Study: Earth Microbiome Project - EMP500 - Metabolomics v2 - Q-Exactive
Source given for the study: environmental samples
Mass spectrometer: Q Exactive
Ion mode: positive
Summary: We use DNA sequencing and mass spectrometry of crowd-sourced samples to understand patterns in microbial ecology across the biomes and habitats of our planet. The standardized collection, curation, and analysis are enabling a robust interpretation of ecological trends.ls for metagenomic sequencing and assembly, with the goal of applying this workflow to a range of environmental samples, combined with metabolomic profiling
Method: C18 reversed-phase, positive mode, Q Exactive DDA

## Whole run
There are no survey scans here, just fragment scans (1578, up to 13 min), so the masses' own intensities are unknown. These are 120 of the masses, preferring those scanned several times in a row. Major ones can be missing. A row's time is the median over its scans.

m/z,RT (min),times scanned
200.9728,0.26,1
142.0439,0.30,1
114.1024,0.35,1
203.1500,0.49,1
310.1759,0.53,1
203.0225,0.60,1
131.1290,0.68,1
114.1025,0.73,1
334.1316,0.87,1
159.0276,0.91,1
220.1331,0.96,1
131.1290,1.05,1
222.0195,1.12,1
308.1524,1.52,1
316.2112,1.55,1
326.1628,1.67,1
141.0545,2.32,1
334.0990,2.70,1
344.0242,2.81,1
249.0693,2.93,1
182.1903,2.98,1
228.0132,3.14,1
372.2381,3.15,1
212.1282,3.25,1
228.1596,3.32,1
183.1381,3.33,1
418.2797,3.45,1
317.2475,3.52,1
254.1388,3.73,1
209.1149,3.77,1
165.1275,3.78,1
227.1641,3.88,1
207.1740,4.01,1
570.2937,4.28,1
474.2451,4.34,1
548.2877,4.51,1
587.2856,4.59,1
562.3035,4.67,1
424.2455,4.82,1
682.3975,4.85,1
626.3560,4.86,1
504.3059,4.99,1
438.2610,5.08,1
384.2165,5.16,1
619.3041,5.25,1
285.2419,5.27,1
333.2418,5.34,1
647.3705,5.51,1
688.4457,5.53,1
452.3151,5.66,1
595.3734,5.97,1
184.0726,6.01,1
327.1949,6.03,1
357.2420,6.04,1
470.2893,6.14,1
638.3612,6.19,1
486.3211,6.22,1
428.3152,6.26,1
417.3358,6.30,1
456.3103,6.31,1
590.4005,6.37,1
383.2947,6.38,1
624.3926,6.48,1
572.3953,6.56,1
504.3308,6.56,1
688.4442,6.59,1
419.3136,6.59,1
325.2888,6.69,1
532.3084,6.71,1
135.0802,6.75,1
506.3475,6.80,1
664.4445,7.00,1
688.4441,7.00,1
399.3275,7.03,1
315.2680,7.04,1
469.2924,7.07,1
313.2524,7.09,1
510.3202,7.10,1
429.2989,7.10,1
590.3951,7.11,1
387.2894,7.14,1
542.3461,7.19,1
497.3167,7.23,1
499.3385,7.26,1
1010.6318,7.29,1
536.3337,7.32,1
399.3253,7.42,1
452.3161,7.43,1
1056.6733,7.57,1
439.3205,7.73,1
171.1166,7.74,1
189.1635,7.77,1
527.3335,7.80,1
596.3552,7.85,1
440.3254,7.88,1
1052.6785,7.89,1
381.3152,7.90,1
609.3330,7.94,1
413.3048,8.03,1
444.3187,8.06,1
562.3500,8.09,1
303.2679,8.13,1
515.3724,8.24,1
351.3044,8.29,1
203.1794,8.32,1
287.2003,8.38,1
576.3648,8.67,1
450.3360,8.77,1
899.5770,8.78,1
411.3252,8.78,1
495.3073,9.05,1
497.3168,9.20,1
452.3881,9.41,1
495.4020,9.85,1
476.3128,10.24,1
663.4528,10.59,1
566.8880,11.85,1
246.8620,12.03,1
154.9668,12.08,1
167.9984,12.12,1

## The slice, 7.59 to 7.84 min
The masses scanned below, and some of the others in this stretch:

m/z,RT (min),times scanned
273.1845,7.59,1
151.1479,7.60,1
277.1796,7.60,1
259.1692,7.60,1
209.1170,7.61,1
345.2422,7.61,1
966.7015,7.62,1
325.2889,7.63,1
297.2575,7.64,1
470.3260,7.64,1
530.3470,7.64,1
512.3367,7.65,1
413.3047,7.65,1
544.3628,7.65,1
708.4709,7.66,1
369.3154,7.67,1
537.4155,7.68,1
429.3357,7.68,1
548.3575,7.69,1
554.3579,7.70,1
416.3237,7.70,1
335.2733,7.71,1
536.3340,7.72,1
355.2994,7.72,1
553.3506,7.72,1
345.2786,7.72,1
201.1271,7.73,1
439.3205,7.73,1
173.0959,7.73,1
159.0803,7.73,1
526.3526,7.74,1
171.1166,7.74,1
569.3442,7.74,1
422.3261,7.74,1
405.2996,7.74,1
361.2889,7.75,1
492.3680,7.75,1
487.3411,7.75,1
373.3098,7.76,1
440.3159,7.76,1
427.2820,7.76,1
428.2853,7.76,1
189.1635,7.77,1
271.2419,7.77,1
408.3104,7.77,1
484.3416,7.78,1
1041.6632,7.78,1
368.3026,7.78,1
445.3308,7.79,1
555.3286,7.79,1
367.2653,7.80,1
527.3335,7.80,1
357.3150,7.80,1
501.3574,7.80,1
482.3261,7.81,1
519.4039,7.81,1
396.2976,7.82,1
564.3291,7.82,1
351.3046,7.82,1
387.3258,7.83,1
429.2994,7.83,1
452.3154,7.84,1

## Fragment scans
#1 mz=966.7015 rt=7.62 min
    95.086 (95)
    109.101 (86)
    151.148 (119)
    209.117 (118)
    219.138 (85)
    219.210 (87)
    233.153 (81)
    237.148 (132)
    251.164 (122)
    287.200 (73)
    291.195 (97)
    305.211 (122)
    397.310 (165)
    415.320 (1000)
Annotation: By mass alone: 151.148 C11H19+, 109.101 C8H13+, 95.086 C7H11+. No formula scored well. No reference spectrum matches.

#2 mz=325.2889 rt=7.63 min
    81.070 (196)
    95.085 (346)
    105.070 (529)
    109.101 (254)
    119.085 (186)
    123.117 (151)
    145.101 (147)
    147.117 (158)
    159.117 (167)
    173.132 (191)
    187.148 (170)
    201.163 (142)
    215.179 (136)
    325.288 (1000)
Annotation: Ion formula C24H37+; adduct and structure open.
Peaks:
  81.070: C6H9+
  95.085: C7H11+
  105.070: C8H9+
  109.101: C8H13+
  119.085: C9H11+
  145.101: C11H13+
  147.117: C11H15+
  159.117: C12H15+
  173.132: C13H17+
  187.148: C14H19+
  201.163: C15H21+
  215.179: C16H23+
  325.288: C24H37+ (precursor)

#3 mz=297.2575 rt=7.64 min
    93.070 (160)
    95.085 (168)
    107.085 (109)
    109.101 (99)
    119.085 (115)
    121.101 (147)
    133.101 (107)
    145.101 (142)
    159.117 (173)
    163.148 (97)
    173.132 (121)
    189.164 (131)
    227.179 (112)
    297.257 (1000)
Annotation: Ion formula C22H33+; adduct and structure open.
Peaks:
  93.070: C7H9+
  95.085: C7H11+
  107.085: C8H11+
  109.101: C8H13+
  119.085: C9H11+
  145.101: C11H13+
  159.117: C12H15+
  163.148: C12H19+
  173.132: C13H17+
  189.164: C14H21+
  227.179: C17H23+
  297.257: C22H33+ (precursor)

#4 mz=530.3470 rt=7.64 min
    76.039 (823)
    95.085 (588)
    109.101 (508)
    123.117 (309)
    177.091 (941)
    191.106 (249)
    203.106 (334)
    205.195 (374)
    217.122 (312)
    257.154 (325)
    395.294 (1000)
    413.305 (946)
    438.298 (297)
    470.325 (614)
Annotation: Ion formula C31H48NO6+; adduct and structure open.
Peaks:
  76.039: C2H6NO2+
  95.085: C7H11+
  109.101: C8H13+
  177.091: C11H13O2+
  191.106: C12H15O2+
  203.106: C13H15O2+
  205.195: C15H25+
  217.122: C14H17O2+
  257.154: C17H21O2+
  395.294: C27H39O2+
  413.305: C27H41O3+
  438.298: C25H42O6+•
  470.325: C29H44NO4+

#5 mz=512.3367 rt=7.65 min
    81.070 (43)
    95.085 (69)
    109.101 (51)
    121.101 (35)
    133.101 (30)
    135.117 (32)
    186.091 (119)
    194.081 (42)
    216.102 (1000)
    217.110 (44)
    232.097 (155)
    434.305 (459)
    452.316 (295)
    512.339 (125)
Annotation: Ion formula C31H46NO5+; adduct and structure open.
Peaks:
  81.070: C6H9+
  95.085: C7H11+
  109.101: C8H13+
  186.091: C12H12NO+
  194.081: C10H12NO3+
  216.102: C13H14NO2+
  232.097: C13H14NO3+
  434.305: C29H40NO2+
  452.316: C29H42NO3+
  512.339: C31H46NO5+ (precursor)

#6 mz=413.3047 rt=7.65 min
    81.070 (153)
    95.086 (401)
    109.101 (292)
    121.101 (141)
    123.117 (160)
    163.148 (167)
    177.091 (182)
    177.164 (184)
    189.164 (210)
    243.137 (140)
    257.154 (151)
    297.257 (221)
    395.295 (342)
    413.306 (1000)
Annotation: Ion formula C27H41O3+; adduct and structure open.
Peaks:
  81.070: C6H9+
  95.086: C7H11+
  109.101: C8H13+
  163.148: C12H19+
  177.091: C11H13O2+
  177.164: C13H21+
  189.164: C14H21+
  243.137: C16H19O2+
  257.154: C17H21O2+
  297.257: C22H33+
  395.295: C27H39O2+
  413.306: C27H41O3+ (precursor)

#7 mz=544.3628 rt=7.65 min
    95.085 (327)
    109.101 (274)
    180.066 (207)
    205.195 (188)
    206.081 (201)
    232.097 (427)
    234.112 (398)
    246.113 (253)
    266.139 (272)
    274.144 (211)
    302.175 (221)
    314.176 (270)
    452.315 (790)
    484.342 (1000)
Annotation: Ion formula C32H50NO6+; adduct and structure open.
Peaks:
  95.085: C7H11+
  109.101: C8H13+
  180.066: C9H10NO3+
  205.195: C15H25+
  206.081: C11H12NO3+
  232.097: C13H14NO3+
  234.112: C13H16NO3+
  246.113: C14H16NO3+
  266.139: C14H20NO4+
  274.144: C16H20NO3+
  302.175: C18H24NO3+
  314.176: C19H24NO3+
  452.315: C29H42NO3+
  484.342: C30H46NO4+

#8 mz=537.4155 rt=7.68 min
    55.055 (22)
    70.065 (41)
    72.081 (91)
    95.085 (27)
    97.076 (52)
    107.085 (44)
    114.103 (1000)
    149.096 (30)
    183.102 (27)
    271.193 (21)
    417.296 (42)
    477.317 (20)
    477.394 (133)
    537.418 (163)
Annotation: Best ion formula, uncertain: C33H53N4O2+.
Peaks:
  70.065: C4H8N+
  72.081: C4H10N+
  97.076: C5H9N2+
  107.085: C8H11+
  114.103: C5H12N3+
  477.394: C31H49N4+
  537.418: C33H53N4O2+ (precursor)

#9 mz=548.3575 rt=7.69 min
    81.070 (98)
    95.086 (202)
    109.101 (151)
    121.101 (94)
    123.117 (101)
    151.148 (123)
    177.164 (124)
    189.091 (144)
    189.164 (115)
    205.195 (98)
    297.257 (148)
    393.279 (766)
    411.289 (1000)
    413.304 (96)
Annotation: Likely formula C31H46O7 ([M+NH4]+, ion C31H50NO7+).
Peaks:
  81.070: C6H9+
  95.086: C7H11+
  109.101: C8H13+
  151.148: C11H19+
  177.164: C13H21+
  189.091: C12H13O2+
  189.164: C14H21+
  205.195: C15H25+
  297.257: C22H33+
  411.289: C27H39O3+
  413.304: C27H41O3+

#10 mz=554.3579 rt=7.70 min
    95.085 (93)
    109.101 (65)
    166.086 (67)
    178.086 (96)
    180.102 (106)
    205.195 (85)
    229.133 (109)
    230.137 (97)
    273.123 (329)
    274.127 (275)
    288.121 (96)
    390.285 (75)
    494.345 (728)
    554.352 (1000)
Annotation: By mass alone: 109.101 C8H13+, 95.085 C7H11+. No formula scored well. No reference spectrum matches.

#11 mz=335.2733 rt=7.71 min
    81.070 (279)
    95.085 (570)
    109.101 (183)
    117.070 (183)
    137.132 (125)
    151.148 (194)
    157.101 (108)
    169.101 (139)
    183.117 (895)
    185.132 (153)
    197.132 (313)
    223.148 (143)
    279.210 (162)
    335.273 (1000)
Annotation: Best ion formula, uncertain: C25H35+.
Peaks:
  81.070: C6H9+
  95.085: C7H11+
  109.101: C8H13+
  117.070: C9H9+
  137.132: C10H17+
  151.148: C11H19+
  157.101: C12H13+
  169.101: C13H13+
  183.117: C14H15+
  185.132: C14H17+
  197.132: C15H17+
  223.148: C17H19+
  279.210: C21H27+
  335.273: C25H35+ (precursor)

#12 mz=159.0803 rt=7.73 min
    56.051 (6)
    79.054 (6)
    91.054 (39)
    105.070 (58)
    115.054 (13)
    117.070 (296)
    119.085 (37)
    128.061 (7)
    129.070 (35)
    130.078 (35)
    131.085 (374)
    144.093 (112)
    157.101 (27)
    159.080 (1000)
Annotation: Ion formula C11H11O+; adduct and structure open.
Peaks:
  91.054: C7H7+
  105.070: C8H9+
  117.070: C9H9+
  129.070: C10H9+
  131.085: C10H11+
  159.080: C11H11O+ (precursor)

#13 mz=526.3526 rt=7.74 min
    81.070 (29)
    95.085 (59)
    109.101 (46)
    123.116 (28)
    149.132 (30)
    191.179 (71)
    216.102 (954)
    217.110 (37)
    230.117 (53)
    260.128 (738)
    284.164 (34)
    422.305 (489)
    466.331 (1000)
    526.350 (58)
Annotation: Ion formula C32H48NO5+; adduct and structure open.
Peaks:
  95.085: C7H11+
  109.101: C8H13+
  191.179: C14H23+
  216.102: C13H14NO2+
  230.117: C14H16NO2+
  260.128: C15H18NO3+
  422.305: C28H40NO2+
  466.331: C30H44NO3+
  526.350: C32H48NO5+ (precursor)

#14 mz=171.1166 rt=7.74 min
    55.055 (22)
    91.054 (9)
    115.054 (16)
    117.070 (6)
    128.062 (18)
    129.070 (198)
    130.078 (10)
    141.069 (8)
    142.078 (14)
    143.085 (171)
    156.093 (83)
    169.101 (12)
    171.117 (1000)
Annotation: Ion formula C13H15+; adduct and structure open.
Peaks:
  55.055: C4H7+
  91.054: C7H7+
  115.054: C9H7+
  129.070: C10H9+
  143.085: C11H11+
  156.093: C12H12+•
  171.117: C13H15+ (precursor)

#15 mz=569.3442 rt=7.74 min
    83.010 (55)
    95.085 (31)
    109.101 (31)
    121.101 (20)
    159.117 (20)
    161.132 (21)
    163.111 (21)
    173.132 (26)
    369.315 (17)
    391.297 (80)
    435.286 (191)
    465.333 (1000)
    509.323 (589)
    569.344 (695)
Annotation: Likely formula C32H50O7 ([M+Na]+, ion C32H50NaO7+).
Peaks:
  83.010: C2H4NaO2+
  391.297: C26H40NaO+
  435.286: C27H40NaO3+
  465.333: C29H46NaO3+
  509.323: C30H46NaO5+
  569.344: C32H50NaO7+ (precursor)

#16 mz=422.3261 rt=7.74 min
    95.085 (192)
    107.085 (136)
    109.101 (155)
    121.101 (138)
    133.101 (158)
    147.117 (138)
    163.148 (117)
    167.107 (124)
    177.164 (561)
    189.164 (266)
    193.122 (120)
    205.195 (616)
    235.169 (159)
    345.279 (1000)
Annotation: Ion formula C25H44NO4+; adduct and structure open.
Peaks:
  95.085: C7H11+
  107.085: C8H11+
  109.101: C8H13+
  147.117: C11H15+
  163.148: C12H19+
  167.107: C10H15O2+
  177.164: C13H21+
  189.164: C14H21+
  193.122: C12H17O2+
  205.195: C15H25+
  235.169: C15H23O2+
  345.279: C23H37O2+

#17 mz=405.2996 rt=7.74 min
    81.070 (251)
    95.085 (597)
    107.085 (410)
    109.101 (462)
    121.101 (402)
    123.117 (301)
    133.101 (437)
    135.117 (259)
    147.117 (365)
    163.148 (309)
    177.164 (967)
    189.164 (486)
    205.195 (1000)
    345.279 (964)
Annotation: Ion formula C25H41O4+; adduct and structure open.
Peaks:
  81.070: C6H9+
  95.085: C7H11+
  107.085: C8H11+
  109.101: C8H13+
  147.117: C11H15+
  163.148: C12H19+
  177.164: C13H21+
  189.164: C14H21+
  205.195: C15H25+
  345.279: C23H37O2+

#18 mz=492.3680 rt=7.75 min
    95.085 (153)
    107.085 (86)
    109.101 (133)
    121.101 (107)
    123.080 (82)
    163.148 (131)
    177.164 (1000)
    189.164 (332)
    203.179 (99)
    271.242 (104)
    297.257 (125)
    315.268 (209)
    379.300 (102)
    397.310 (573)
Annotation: Ion formula C29H50NO5+; adduct and structure open.
Peaks:
  95.085: C7H11+
  107.085: C8H11+
  109.101: C8H13+
  123.080: C8H11O+
  163.148: C12H19+
  177.164: C13H21+
  189.164: C14H21+
  203.179: C15H23+
  271.242: C20H31+
  297.257: C22H33+
  315.268: C22H35O+
  379.300: C27H39O+
  397.310: C27H41O2+

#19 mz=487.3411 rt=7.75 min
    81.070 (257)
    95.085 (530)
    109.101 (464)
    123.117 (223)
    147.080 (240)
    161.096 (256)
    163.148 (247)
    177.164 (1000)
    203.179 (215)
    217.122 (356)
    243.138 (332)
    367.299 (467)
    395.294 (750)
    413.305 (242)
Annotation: Ion formula C30H47O5+; adduct and structure open.
Peaks:
  81.070: C6H9+
  95.085: C7H11+
  109.101: C8H13+
  147.080: C10H11O+
  161.096: C11H13O+
  163.148: C12H19+
  177.164: C13H21+
  203.179: C15H23+
  217.122: C14H17O2+
  243.138: C16H19O2+
  367.299: C26H39O+
  395.294: C27H39O2+
  413.305: C27H41O3+

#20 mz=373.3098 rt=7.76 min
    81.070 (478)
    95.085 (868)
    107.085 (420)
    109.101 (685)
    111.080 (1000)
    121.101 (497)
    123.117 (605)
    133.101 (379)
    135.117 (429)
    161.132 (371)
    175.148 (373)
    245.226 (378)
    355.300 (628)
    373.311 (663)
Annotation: Ion formula C25H41O2+; adduct and structure open.
Peaks:
  81.070: C6H9+
  95.085: C7H11+
  107.085: C8H11+
  109.101: C8H13+
  111.080: C7H11O+
  161.132: C12H17+
  175.148: C13H19+
  245.226: C18H29+
  355.300: C25H39O+
  373.311: C25H41O2+ (precursor)

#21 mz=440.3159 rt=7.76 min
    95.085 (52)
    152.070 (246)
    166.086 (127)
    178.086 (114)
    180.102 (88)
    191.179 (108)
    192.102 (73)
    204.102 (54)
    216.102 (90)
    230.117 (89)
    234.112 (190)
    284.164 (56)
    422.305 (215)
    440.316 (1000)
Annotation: Ion formula C28H42NO3+; adduct and structure open.
Peaks:
  95.085: C7H11+
  152.070: C8H10NO2+
  166.086: C9H12NO2+
  178.086: C10H12NO2+
  180.102: C10H14NO2+
  191.179: C14H23+
  192.102: C11H14NO2+
  204.102: C12H14NO2+
  216.102: C13H14NO2+
  230.117: C14H16NO2+
  234.112: C13H16NO3+
  284.164: C18H22NO2+
  422.305: C28H40NO2+
  440.316: C28H42NO3+ (precursor)

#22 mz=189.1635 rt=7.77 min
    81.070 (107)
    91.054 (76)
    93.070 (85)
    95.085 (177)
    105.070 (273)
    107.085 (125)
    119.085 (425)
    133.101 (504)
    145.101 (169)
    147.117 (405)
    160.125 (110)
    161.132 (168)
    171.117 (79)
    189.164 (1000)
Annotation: Ion formula C14H21+; adduct and structure open.
Peaks:
  81.070: C6H9+
  91.054: C7H7+
  93.070: C7H9+
  95.085: C7H11+
  105.070: C8H9+
  107.085: C8H11+
  119.085: C9H11+
  145.101: C11H13+
  147.117: C11H15+
  160.125: C12H16+•
  161.132: C12H17+
  189.164: C14H21+ (precursor)

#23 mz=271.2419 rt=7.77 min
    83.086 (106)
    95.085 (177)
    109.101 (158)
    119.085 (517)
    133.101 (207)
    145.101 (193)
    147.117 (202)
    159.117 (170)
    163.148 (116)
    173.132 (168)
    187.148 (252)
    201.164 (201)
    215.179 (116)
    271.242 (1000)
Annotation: Ion formula C20H31+; adduct and structure open.
Peaks:
  83.086: C6H11+
  95.085: C7H11+
  109.101: C8H13+
  119.085: C9H11+
  145.101: C11H13+
  147.117: C11H15+
  159.117: C12H15+
  163.148: C12H19+
  173.132: C13H17+
  187.148: C14H19+
  201.164: C15H21+
  215.179: C16H23+
  271.242: C20H31+ (precursor)

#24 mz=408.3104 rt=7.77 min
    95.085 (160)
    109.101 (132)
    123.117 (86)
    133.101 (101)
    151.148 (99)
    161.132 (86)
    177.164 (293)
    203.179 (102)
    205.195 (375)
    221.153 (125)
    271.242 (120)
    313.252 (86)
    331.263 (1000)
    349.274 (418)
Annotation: Likely formula C24H38O4 ([M+NH4]+, ion C24H42NO4+).
Peaks:
  95.085: C7H11+
  109.101: C8H13+
  151.148: C11H19+
  161.132: C12H17+
  177.164: C13H21+
  203.179: C15H23+
  205.195: C15H25+
  221.153: C14H21O2+
  271.242: C20H31+
  313.252: C22H33O+
  331.263: C22H35O2+
  349.274: C22H37O3+

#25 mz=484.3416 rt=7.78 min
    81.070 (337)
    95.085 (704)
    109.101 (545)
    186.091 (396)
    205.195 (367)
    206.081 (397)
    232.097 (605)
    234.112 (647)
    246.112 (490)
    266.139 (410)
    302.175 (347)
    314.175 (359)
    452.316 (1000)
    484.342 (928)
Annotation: Likely formula C30H45NO4 ([M+H]+, ion C30H46NO4+).
Peaks:
  81.070: C6H9+
  95.085: C7H11+
  109.101: C8H13+
  186.091: C12H12NO+
  205.195: C15H25+
  206.081: C11H12NO3+
  232.097: C13H14NO3+
  234.112: C13H16NO3+
  246.112: C14H16NO3+
  266.139: C14H20NO4+
  302.175: C18H24NO3+
  314.175: C19H24NO3+
  452.316: C29H42NO3+
  484.342: C30H46NO4+ (precursor)

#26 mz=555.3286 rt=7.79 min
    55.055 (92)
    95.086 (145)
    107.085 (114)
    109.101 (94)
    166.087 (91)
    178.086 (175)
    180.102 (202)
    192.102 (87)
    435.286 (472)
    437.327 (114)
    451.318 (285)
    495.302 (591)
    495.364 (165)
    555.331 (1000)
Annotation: Best ion formula, uncertain: C31H48NaO7+.
Peaks:
  55.055: C4H7+
  95.086: C7H11+
  107.085: C8H11+
  109.101: C8H13+
  435.286: C27H40NaO3+
  437.327: C26H45O5+
  451.318: C28H44NaO3+
  555.331: C31H48NaO7+ (precursor)

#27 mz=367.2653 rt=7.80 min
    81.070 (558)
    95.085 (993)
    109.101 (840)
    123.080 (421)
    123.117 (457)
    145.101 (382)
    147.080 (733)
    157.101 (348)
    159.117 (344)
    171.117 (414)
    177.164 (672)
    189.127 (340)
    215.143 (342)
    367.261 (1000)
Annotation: Best ion formula, uncertain: C25H35O2+.
Peaks:
  81.070: C6H9+
  95.085: C7H11+
  109.101: C8H13+
  123.080: C8H11O+
  145.101: C11H13+
  147.080: C10H11O+
  157.101: C12H13+
  159.117: C12H15+
  171.117: C13H15+
  177.164: C13H21+
  189.127: C13H17O+
  215.143: C15H19O+
  367.261: C25H35O2+ (precursor)

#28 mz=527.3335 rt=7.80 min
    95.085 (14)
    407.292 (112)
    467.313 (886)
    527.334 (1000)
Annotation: Likely formula C30H48O6 ([M+Na]+, ion C30H48NaO6+).
Peaks:
  407.292: C26H40NaO2+
  467.313: C28H44NaO4+
  527.334: C30H48NaO6+ (precursor)
Structure candidates for C30H48O6 [M+Na]+, most likely first:
  CC(=O)OCCCC(C)C1CCC2C3CC(OC(C)=O)C4CC(OC(C)=O)CCC4(C)C3CCC12C (15%)
  CCOC(=O)CCC(C)C1CCC2C3CC(OC(C)=O)C4CC(OC(C)=O)CCC4(C)C3CCC12C (12%)
  CCOC(=O)CCC(C)C1CCC2C3C(OC(C)=O)CC4CC(OC(C)=O)CCC4(C)C3CCC12C (4%)
  other (69%)

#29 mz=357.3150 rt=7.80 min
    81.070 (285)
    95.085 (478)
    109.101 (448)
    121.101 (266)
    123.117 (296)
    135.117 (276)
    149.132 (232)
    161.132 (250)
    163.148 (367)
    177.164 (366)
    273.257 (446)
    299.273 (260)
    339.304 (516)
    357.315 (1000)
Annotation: Ion formula C25H41O+; adduct and structure open.
Peaks:
  81.070: C6H9+
  95.085: C7H11+
  109.101: C8H13+
  149.132: C11H17+
  161.132: C12H17+
  163.148: C12H19+
  177.164: C13H21+
  273.257: C20H33+
  299.273: C22H35+
  339.304: C25H39+
  357.315: C25H41O+ (precursor)

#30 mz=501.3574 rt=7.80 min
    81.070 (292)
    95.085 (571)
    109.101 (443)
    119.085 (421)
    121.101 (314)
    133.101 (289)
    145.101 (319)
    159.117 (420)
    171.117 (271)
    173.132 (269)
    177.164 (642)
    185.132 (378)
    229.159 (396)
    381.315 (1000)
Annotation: Ion formula C31H49O5+; adduct and structure open.
Peaks:
  81.070: C6H9+
  95.085: C7H11+
  109.101: C8H13+
  119.085: C9H11+
  145.101: C11H13+
  159.117: C12H15+
  171.117: C13H15+
  173.132: C13H17+
  177.164: C13H21+
  185.132: C14H17+
  229.159: C16H21O+
  381.315: C27H41O+

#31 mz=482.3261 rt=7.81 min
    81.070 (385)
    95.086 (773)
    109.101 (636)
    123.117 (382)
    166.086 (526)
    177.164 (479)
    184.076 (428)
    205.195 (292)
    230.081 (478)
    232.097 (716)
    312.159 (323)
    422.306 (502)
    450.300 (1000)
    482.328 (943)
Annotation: Formula only (level 4): C30H43NO4, [M+H]+.
Peaks:
  81.070: C6H9+
  95.086: C7H11+
  109.101: C8H13+
  166.086: C9H12NO2+
  177.164: C13H21+
  184.076: C12H10NO+
  205.195: C15H25+
  230.081: C13H12NO3+
  232.097: C13H14NO3+
  312.159: C19H22NO3+
  422.306: C28H40NO2+
  450.300: C29H40NO3+
  482.328: C30H44NO4+ (precursor)

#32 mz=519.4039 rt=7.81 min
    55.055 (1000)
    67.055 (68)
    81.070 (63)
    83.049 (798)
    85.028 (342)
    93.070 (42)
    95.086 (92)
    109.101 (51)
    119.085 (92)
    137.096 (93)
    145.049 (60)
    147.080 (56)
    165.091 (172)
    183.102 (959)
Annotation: Ion formula C32H55O5+; adduct and structure open.
Peaks:
  55.055: C4H7+
  67.055: C5H7+
  81.070: C6H9+
  83.049: C5H7O+
  85.028: C4H5O2+
  93.070: C7H9+
  95.086: C7H11+
  109.101: C8H13+
  119.085: C9H11+
  137.096: C9H13O+
  145.049: C6H9O4+
  147.080: C10H11O+
  165.091: C10H13O2+
  183.102: C10H15O3+

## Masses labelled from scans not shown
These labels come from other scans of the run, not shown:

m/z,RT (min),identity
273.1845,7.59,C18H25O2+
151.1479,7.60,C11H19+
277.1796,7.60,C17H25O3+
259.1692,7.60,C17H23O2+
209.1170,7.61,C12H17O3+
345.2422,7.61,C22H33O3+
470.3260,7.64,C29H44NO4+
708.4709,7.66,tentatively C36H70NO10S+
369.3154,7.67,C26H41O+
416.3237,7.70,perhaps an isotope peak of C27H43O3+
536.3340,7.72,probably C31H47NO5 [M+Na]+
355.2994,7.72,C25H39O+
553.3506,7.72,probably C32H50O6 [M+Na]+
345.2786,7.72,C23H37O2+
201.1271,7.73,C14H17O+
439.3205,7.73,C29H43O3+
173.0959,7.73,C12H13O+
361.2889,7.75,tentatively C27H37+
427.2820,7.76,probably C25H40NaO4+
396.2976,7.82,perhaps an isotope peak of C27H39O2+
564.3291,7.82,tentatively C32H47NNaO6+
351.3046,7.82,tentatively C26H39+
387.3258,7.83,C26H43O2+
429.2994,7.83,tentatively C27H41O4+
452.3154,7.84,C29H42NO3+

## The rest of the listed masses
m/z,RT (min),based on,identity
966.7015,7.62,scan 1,unlabelled
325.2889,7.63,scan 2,C24H37+
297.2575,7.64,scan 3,C22H33+
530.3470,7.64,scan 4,C31H48NO6+
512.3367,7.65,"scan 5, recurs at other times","C31H46NO5+ (perhaps background, or a peak's tail)"
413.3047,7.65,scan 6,C27H41O3+
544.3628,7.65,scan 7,C32H50NO6+
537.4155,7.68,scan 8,tentatively C33H53N4O2+
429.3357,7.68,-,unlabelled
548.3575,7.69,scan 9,probably C31H46O7 [M+NH4]+
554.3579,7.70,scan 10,unlabelled
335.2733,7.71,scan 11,tentatively C25H35+
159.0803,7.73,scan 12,C11H11O+
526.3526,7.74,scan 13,C32H48NO5+
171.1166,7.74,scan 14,C13H15+
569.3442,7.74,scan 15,probably C32H50O7 [M+Na]+
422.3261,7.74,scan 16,C25H44NO4+
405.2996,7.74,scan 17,C25H41O4+
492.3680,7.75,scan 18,C29H50NO5+
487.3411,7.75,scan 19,C30H47O5+
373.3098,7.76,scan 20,C25H41O2+
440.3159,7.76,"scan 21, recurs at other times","C28H42NO3+ (perhaps background, or a peak's tail)"
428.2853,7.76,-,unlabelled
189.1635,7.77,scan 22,C14H21+
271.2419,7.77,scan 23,C20H31+
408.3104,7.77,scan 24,probably C24H38O4 [M+NH4]+
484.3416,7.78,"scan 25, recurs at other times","probably C30H45NO4 [M+H]+ (perhaps background, or a peak's tail)"
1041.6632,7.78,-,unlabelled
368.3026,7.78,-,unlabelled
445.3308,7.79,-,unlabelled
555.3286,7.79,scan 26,tentatively C31H48NaO7+
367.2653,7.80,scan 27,tentatively C25H35O2+
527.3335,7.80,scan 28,probably C30H48O6 [M+Na]+
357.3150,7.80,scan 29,C25H41O+
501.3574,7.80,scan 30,C31H49O5+
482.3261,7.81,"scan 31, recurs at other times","probably C30H43NO4 [M+H]+ (perhaps background, or a peak's tail)"
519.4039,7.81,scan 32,C32H55O5+